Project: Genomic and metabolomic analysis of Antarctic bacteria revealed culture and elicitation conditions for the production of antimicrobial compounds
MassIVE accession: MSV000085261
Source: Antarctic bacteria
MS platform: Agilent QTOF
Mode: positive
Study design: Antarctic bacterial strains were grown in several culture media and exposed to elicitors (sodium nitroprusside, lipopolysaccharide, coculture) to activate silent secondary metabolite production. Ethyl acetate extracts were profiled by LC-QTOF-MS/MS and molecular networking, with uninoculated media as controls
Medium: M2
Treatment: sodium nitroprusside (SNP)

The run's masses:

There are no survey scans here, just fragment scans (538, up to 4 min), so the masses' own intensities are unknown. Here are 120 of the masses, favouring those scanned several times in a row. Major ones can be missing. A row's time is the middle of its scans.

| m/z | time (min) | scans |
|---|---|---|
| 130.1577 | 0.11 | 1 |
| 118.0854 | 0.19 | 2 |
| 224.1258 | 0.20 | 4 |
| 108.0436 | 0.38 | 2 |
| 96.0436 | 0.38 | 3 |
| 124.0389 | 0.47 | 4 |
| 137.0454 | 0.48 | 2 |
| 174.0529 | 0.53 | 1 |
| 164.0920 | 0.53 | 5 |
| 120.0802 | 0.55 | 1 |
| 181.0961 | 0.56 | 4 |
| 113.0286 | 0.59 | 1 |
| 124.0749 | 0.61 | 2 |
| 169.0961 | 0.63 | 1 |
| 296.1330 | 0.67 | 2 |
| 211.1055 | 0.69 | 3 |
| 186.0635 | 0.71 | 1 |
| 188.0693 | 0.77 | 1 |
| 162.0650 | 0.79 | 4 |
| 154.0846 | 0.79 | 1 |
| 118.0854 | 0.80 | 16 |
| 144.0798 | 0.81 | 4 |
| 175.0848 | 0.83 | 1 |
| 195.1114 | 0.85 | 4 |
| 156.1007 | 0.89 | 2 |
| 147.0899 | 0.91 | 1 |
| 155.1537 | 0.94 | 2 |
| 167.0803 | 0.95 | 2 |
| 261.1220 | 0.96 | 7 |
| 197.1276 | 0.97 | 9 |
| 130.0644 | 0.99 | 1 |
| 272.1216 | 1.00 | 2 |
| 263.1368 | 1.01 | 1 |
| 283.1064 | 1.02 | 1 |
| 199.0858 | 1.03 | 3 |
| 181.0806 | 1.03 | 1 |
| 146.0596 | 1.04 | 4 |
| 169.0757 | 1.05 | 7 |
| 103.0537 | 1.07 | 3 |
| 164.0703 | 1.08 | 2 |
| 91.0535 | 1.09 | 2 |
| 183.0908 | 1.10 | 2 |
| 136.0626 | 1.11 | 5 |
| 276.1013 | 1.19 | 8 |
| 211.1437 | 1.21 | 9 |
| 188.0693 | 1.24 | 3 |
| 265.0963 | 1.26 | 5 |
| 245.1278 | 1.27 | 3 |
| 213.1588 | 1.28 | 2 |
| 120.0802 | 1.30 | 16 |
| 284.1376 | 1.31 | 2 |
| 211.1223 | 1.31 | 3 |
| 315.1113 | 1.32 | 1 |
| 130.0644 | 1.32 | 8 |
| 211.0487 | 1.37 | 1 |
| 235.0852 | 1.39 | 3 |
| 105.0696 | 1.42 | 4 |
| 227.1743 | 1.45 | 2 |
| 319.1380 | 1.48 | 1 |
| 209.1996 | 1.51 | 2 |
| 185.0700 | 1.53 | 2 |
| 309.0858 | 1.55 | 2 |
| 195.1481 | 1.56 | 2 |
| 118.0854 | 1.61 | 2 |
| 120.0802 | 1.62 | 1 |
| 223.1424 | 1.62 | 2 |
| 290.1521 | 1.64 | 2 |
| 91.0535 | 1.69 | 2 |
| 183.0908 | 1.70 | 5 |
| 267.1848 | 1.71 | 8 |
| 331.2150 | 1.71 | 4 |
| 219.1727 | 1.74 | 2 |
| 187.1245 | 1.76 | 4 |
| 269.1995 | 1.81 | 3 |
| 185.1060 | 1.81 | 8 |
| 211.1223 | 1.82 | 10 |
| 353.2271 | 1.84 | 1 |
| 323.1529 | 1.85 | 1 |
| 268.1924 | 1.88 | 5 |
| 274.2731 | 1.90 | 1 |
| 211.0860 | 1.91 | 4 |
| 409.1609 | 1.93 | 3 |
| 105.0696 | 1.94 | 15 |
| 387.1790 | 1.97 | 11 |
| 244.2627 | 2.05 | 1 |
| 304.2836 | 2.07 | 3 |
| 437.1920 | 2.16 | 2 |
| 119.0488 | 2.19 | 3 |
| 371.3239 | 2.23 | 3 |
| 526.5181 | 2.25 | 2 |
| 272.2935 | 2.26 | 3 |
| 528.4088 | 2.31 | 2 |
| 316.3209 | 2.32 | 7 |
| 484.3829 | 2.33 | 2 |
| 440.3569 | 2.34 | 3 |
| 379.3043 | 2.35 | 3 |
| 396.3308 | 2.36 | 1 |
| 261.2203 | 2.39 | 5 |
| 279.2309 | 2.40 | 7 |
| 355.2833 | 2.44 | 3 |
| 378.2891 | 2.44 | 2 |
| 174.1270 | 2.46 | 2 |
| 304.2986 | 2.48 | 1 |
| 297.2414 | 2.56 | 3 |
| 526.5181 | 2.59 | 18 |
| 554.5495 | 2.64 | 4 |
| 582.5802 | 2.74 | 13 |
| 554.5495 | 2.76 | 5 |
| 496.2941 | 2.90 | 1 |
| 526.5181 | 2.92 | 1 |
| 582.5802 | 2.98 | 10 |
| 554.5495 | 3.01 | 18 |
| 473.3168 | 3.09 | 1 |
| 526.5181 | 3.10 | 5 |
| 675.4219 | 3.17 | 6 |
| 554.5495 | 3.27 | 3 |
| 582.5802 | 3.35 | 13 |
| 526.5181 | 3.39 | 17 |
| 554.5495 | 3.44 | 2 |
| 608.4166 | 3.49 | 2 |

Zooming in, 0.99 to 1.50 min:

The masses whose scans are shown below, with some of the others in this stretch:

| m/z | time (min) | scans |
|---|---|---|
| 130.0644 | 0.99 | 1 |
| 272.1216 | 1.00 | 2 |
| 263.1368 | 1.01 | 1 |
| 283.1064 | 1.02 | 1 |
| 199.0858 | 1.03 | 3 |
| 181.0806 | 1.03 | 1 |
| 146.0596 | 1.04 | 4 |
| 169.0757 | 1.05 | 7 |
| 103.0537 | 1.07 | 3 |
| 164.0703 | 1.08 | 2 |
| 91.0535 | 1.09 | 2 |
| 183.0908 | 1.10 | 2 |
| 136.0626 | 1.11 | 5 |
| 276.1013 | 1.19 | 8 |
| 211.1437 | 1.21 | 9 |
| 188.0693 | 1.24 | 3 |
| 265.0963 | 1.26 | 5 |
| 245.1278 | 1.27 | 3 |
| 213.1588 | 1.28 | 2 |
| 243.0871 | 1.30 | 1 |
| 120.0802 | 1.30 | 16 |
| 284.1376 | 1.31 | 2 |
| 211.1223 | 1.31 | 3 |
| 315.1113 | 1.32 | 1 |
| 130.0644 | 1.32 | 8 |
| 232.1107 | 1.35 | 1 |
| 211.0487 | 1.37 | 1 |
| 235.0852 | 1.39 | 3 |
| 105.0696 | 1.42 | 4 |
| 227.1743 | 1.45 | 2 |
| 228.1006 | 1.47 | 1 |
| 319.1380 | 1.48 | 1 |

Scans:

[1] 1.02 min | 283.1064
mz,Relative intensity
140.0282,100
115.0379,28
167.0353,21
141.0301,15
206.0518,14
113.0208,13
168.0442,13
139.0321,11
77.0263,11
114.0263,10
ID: Composition C16H15N2O3+; not identified further. This scan alone may not settle the call. Some main peaks are unassigned, so the spectrum may be mixed.

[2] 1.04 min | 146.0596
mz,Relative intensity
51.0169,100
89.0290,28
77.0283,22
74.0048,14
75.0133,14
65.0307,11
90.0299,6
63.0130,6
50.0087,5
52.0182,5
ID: Composition C9H8NO+; not identified further. Some main peaks are unassigned, so the spectrum may be mixed.

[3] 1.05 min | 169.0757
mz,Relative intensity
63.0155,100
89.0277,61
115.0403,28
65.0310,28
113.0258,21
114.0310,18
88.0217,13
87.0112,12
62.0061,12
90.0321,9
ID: Composition C11H9N2+; not identified further. This scan alone may not settle the call. Some main peaks are unassigned, so the spectrum may be mixed.

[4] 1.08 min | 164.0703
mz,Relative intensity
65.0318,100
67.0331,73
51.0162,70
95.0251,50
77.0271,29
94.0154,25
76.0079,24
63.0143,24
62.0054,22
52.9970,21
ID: Tentative composition C9H10NO2+. This scan alone may not settle the call. Some main peaks are unassigned, so the spectrum may be mixed.

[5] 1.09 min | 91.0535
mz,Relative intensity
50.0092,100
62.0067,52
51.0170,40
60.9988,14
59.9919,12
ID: Tentative composition C7H7+. This scan alone may not settle the call. Some main peaks are unassigned, so the spectrum may be mixed.

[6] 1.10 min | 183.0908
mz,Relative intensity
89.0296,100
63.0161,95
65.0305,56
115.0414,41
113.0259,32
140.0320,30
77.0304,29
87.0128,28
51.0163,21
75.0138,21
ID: Tentative composition C12H11N2+. This scan alone may not settle the call. Some main peaks are unassigned, so the spectrum may be mixed.

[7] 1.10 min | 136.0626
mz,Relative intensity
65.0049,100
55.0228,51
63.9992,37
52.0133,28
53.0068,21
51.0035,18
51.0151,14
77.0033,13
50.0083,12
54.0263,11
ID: Tentative composition C5H6N5+. This scan alone may not settle the call. Some main peaks are unassigned, so the spectrum may be mixed.

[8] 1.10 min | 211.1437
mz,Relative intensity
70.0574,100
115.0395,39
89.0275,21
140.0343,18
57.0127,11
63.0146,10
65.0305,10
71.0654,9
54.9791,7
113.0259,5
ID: Tentative composition C11H19N2O2+. This scan alone may not settle the call. Some main peaks are unassigned, so the spectrum may be mixed.

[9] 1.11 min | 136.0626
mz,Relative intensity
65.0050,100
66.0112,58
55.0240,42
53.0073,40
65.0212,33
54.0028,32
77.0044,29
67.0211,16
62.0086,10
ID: Tentative composition C5H6N5+. This scan alone may not settle the call. Some main peaks are unassigned, so the spectrum may be mixed.

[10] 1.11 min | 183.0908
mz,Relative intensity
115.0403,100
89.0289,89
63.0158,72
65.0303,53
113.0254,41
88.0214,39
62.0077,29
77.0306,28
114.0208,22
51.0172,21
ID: Tentative composition C12H11N2+. This scan alone may not settle the call. Some main peaks are unassigned, so the spectrum may be mixed.

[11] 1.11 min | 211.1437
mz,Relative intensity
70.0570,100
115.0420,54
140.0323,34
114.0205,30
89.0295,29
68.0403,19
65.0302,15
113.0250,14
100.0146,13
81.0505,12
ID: Tentative composition C11H19N2O2+. This scan alone may not settle the call. Some main peaks are unassigned, so the spectrum may be mixed.

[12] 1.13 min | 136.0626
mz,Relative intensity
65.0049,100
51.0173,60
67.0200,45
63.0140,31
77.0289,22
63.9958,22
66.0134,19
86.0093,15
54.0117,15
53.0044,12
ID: Tentative composition C5H6N5+. This scan alone may not settle the call. Some main peaks are unassigned, so the spectrum may be mixed.

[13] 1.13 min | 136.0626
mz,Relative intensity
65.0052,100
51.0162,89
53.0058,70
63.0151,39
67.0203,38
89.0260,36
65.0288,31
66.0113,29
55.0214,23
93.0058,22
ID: Tentative composition C5H6N5+. This scan alone may not settle the call. Some main peaks are unassigned, so the spectrum may be mixed.

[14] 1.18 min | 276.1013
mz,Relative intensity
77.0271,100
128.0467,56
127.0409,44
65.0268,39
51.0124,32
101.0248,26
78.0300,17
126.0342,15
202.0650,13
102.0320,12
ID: Candidate ion formulas, none certain: C15H15FNO3+ 0.60. Top candidate: [M+H]+ of C15H14FNO3.

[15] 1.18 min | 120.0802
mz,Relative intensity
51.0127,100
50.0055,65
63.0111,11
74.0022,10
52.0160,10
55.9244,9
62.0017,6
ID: Tentative composition C8H10N+. Some main peaks are unassigned, so the spectrum may be mixed.

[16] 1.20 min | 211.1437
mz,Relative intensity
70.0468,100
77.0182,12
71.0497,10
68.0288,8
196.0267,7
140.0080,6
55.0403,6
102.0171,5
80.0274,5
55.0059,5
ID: Tentative composition C11H19N2O2+. This scan alone may not settle the call. Some main peaks are unassigned, so the spectrum may be mixed.

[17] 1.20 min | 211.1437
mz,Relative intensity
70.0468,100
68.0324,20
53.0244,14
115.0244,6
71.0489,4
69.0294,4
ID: Tentative composition C11H19N2O2+. Some main peaks are unassigned, so the spectrum may be mixed.

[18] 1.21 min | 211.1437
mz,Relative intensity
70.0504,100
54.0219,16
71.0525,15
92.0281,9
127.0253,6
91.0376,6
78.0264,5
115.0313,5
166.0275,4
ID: Tentative composition C11H19N2O2+. This scan alone may not settle the call. Some main peaks are unassigned, so the spectrum may be mixed.

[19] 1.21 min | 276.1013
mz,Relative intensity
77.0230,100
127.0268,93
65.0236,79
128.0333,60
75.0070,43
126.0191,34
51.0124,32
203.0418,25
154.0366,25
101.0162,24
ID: Small ions: 77.0230 C2H5O3+, 75.0070 C2H3O3+.

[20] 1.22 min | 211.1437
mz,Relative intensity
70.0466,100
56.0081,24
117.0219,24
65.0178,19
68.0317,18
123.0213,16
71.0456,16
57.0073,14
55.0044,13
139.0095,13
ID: Tentative composition C11H19N2O2+. This scan alone may not settle the call. Some main peaks are unassigned, so the spectrum may be mixed.

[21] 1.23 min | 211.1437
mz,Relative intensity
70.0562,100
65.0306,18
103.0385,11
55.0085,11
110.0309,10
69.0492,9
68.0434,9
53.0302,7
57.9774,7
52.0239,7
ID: Tentative composition C11H19N2O2+. This scan alone may not settle the call. Some main peaks are unassigned, so the spectrum may be mixed.

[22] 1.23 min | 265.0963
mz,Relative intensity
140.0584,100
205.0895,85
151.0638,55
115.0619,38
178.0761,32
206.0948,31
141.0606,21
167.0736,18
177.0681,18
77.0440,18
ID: Ion C16H13N2O2+, likely [M+H]+ of C16H12N2O2; structure open. This scan alone may not settle the call.
Peak formulas, by exact mass: 177.0681: C14H9+ (C2H4N2O2 lost)

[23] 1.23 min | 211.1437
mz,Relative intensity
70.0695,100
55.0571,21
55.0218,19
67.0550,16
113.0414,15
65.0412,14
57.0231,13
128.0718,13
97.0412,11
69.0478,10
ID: Tentative composition C11H19N2O2+. Some main peaks are unassigned, so the spectrum may be mixed.

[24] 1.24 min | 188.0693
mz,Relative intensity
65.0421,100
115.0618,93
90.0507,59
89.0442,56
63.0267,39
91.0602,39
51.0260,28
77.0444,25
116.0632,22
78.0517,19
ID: Tentative composition C11H10NO2+. Some main peaks are unassigned, so the spectrum may be mixed.

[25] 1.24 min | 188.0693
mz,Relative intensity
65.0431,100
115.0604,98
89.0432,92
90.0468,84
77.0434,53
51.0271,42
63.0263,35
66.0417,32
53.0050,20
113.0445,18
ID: Tentative composition C11H10NO2+. Some main peaks are unassigned, so the spectrum may be mixed.

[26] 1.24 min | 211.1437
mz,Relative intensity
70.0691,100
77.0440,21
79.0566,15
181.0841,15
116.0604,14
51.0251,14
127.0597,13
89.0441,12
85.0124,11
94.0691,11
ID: Tentative composition C11H19N2O2+. Some main peaks are unassigned, so the spectrum may be mixed.

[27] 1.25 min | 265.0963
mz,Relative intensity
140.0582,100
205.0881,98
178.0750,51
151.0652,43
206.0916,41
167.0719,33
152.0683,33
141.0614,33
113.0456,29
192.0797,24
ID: Tentative composition C16H13N2O2+. This scan alone may not settle the call.

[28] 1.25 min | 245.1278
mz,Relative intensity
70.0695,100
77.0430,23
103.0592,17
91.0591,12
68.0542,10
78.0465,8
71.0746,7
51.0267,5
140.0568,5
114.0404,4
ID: Ion C14H17N2O2+, likely [M+H]+ of C14H16N2O2; structure open. Some main peaks are unassigned, so the spectrum may be mixed.

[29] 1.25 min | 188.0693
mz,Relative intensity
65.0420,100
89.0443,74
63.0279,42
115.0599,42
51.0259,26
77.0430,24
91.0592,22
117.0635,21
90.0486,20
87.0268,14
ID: Tentative composition C11H10NO2+. Some main peaks are unassigned, so the spectrum may be mixed.

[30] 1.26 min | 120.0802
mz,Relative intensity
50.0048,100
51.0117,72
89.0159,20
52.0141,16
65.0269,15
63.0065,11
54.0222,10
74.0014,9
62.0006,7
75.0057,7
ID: Composition C8H10N+; not identified further. This scan alone may not settle the call. Some main peaks are unassigned, so the spectrum may be mixed.

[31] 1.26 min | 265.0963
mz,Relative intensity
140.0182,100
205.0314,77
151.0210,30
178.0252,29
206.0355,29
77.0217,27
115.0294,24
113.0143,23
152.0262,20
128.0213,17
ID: Composition C16H13N2O2+; not identified further. This scan alone may not settle the call. Some main peaks are unassigned, so the spectrum may be mixed.

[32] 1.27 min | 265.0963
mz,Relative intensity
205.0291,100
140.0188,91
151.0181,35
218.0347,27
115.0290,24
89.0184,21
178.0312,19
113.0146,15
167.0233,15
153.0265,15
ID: Tentative composition C16H13N2O2+. This scan alone may not settle the call.

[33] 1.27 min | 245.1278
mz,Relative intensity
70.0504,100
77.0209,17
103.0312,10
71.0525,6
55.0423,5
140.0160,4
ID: Tentative composition C14H17N2O2+. This scan alone may not settle the call. Some main peaks are unassigned, so the spectrum may be mixed.

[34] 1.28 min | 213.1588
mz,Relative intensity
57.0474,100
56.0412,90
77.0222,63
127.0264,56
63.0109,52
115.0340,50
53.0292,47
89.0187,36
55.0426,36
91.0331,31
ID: Tentative composition C11H21N2O2+. This scan alone may not settle the call. Some main peaks are unassigned, so the spectrum may be mixed.

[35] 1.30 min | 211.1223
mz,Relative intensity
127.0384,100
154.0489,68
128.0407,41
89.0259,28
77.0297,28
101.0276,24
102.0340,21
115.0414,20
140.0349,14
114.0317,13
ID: Composition C14H15N2+; not identified further. This scan alone may not settle the call. Some main peaks are unassigned, so the spectrum may be mixed.

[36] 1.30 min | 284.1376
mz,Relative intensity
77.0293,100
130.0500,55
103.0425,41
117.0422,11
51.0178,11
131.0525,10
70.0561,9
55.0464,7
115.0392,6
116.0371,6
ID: Composition C16H18N3O2+; not identified further. This scan alone may not settle the call. Some main peaks are unassigned, so the spectrum may be mixed.

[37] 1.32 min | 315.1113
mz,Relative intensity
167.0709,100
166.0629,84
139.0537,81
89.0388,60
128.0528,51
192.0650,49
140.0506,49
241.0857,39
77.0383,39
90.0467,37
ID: Small ions: 89.0388 C7H5+. Candidate ion formulas, none certain: C12H19N4O4S+ 0.16.

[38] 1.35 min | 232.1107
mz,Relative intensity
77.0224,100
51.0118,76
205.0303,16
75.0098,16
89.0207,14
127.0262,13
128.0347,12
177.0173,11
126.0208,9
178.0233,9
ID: Tentative composition C15H15NNa+. This ion alone may not settle the call.

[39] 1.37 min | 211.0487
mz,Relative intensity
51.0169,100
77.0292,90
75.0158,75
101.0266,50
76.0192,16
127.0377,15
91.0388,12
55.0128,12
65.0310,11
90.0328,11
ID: Tentative composition C10H8N2NaO2+. This ion alone may not settle the call. Some main peaks are unassigned, so the spectrum may be mixed.

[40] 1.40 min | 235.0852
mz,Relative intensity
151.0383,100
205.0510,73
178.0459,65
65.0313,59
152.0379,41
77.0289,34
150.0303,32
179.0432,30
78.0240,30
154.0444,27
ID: Tentative composition C15H11N2O+. This scan alone may not settle the call. Some main peaks are unassigned, so the spectrum may be mixed.

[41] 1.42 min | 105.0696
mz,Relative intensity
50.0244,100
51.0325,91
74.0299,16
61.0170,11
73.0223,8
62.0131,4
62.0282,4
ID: Tentative composition C8H9+. Some main peaks are unassigned, so the spectrum may be mixed.

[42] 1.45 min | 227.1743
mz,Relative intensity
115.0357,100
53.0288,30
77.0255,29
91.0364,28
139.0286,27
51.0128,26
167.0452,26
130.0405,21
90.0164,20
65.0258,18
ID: Tentative composition C12H23N2O2+. This scan alone may not settle the call. Some main peaks are unassigned, so the spectrum may be mixed.

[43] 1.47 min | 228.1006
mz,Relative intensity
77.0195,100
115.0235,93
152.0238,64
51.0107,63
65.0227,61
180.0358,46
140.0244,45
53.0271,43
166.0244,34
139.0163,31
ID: Tentative composition C14H14NO2+. This ion alone may not settle the call. Some main peaks are unassigned, so the spectrum may be mixed.

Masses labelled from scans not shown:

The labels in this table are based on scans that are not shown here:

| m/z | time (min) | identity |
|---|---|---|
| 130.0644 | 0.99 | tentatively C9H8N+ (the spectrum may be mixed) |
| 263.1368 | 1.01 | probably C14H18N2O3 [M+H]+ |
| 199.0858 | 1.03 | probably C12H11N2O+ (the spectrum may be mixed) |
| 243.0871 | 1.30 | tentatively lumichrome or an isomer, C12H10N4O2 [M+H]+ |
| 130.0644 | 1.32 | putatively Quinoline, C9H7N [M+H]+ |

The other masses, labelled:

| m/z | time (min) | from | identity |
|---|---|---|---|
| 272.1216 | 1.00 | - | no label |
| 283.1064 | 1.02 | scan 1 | probably C16H15N2O3+ (the spectrum may be mixed) |
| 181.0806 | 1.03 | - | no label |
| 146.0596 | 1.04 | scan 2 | probably C9H8NO+ (the spectrum may be mixed) |
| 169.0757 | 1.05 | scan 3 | probably C11H9N2+ (the spectrum may be mixed) |
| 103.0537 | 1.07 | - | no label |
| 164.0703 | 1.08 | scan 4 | tentatively C9H10NO2+ (the spectrum may be mixed) |
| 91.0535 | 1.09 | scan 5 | tentatively C7H7+ (the spectrum may be mixed) |
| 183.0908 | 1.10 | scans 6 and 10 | tentatively C12H11N2+ (the spectrum may be mixed) |
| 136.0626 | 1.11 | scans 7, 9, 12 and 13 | tentatively C5H6N5+ (the spectrum may be mixed) |
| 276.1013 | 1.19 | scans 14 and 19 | no label |
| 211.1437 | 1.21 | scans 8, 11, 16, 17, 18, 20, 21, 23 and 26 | tentatively C11H19N2O2+ (the spectrum may be mixed) |
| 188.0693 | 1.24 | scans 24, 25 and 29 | tentatively C11H10NO2+ (the spectrum may be mixed) |
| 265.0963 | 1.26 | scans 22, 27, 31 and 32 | probably C16H12N2O2 [M+H]+ |
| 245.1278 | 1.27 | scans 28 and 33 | probably C14H16N2O2 [M+H]+ (the spectrum may be mixed) |
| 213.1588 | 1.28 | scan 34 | tentatively C11H21N2O2+ (the spectrum may be mixed) |
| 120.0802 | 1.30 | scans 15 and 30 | tentatively C8H10N+ (the spectrum may be mixed) |
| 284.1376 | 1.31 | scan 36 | probably C16H18N3O2+ (the spectrum may be mixed) |
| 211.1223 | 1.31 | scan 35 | probably C14H15N2+ (the spectrum may be mixed) |
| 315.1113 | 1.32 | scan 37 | no label |
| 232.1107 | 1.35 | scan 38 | tentatively C15H15NNa+ |
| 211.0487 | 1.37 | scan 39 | tentatively C10H8N2NaO2+ (the spectrum may be mixed) |
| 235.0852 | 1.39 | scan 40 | tentatively C15H11N2O+ (the spectrum may be mixed) |
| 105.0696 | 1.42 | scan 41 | tentatively C8H9+ (the spectrum may be mixed) |
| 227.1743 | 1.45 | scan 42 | tentatively C12H23N2O2+ (the spectrum may be mixed) |
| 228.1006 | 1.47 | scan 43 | tentatively C14H14NO2+ (the spectrum may be mixed) |
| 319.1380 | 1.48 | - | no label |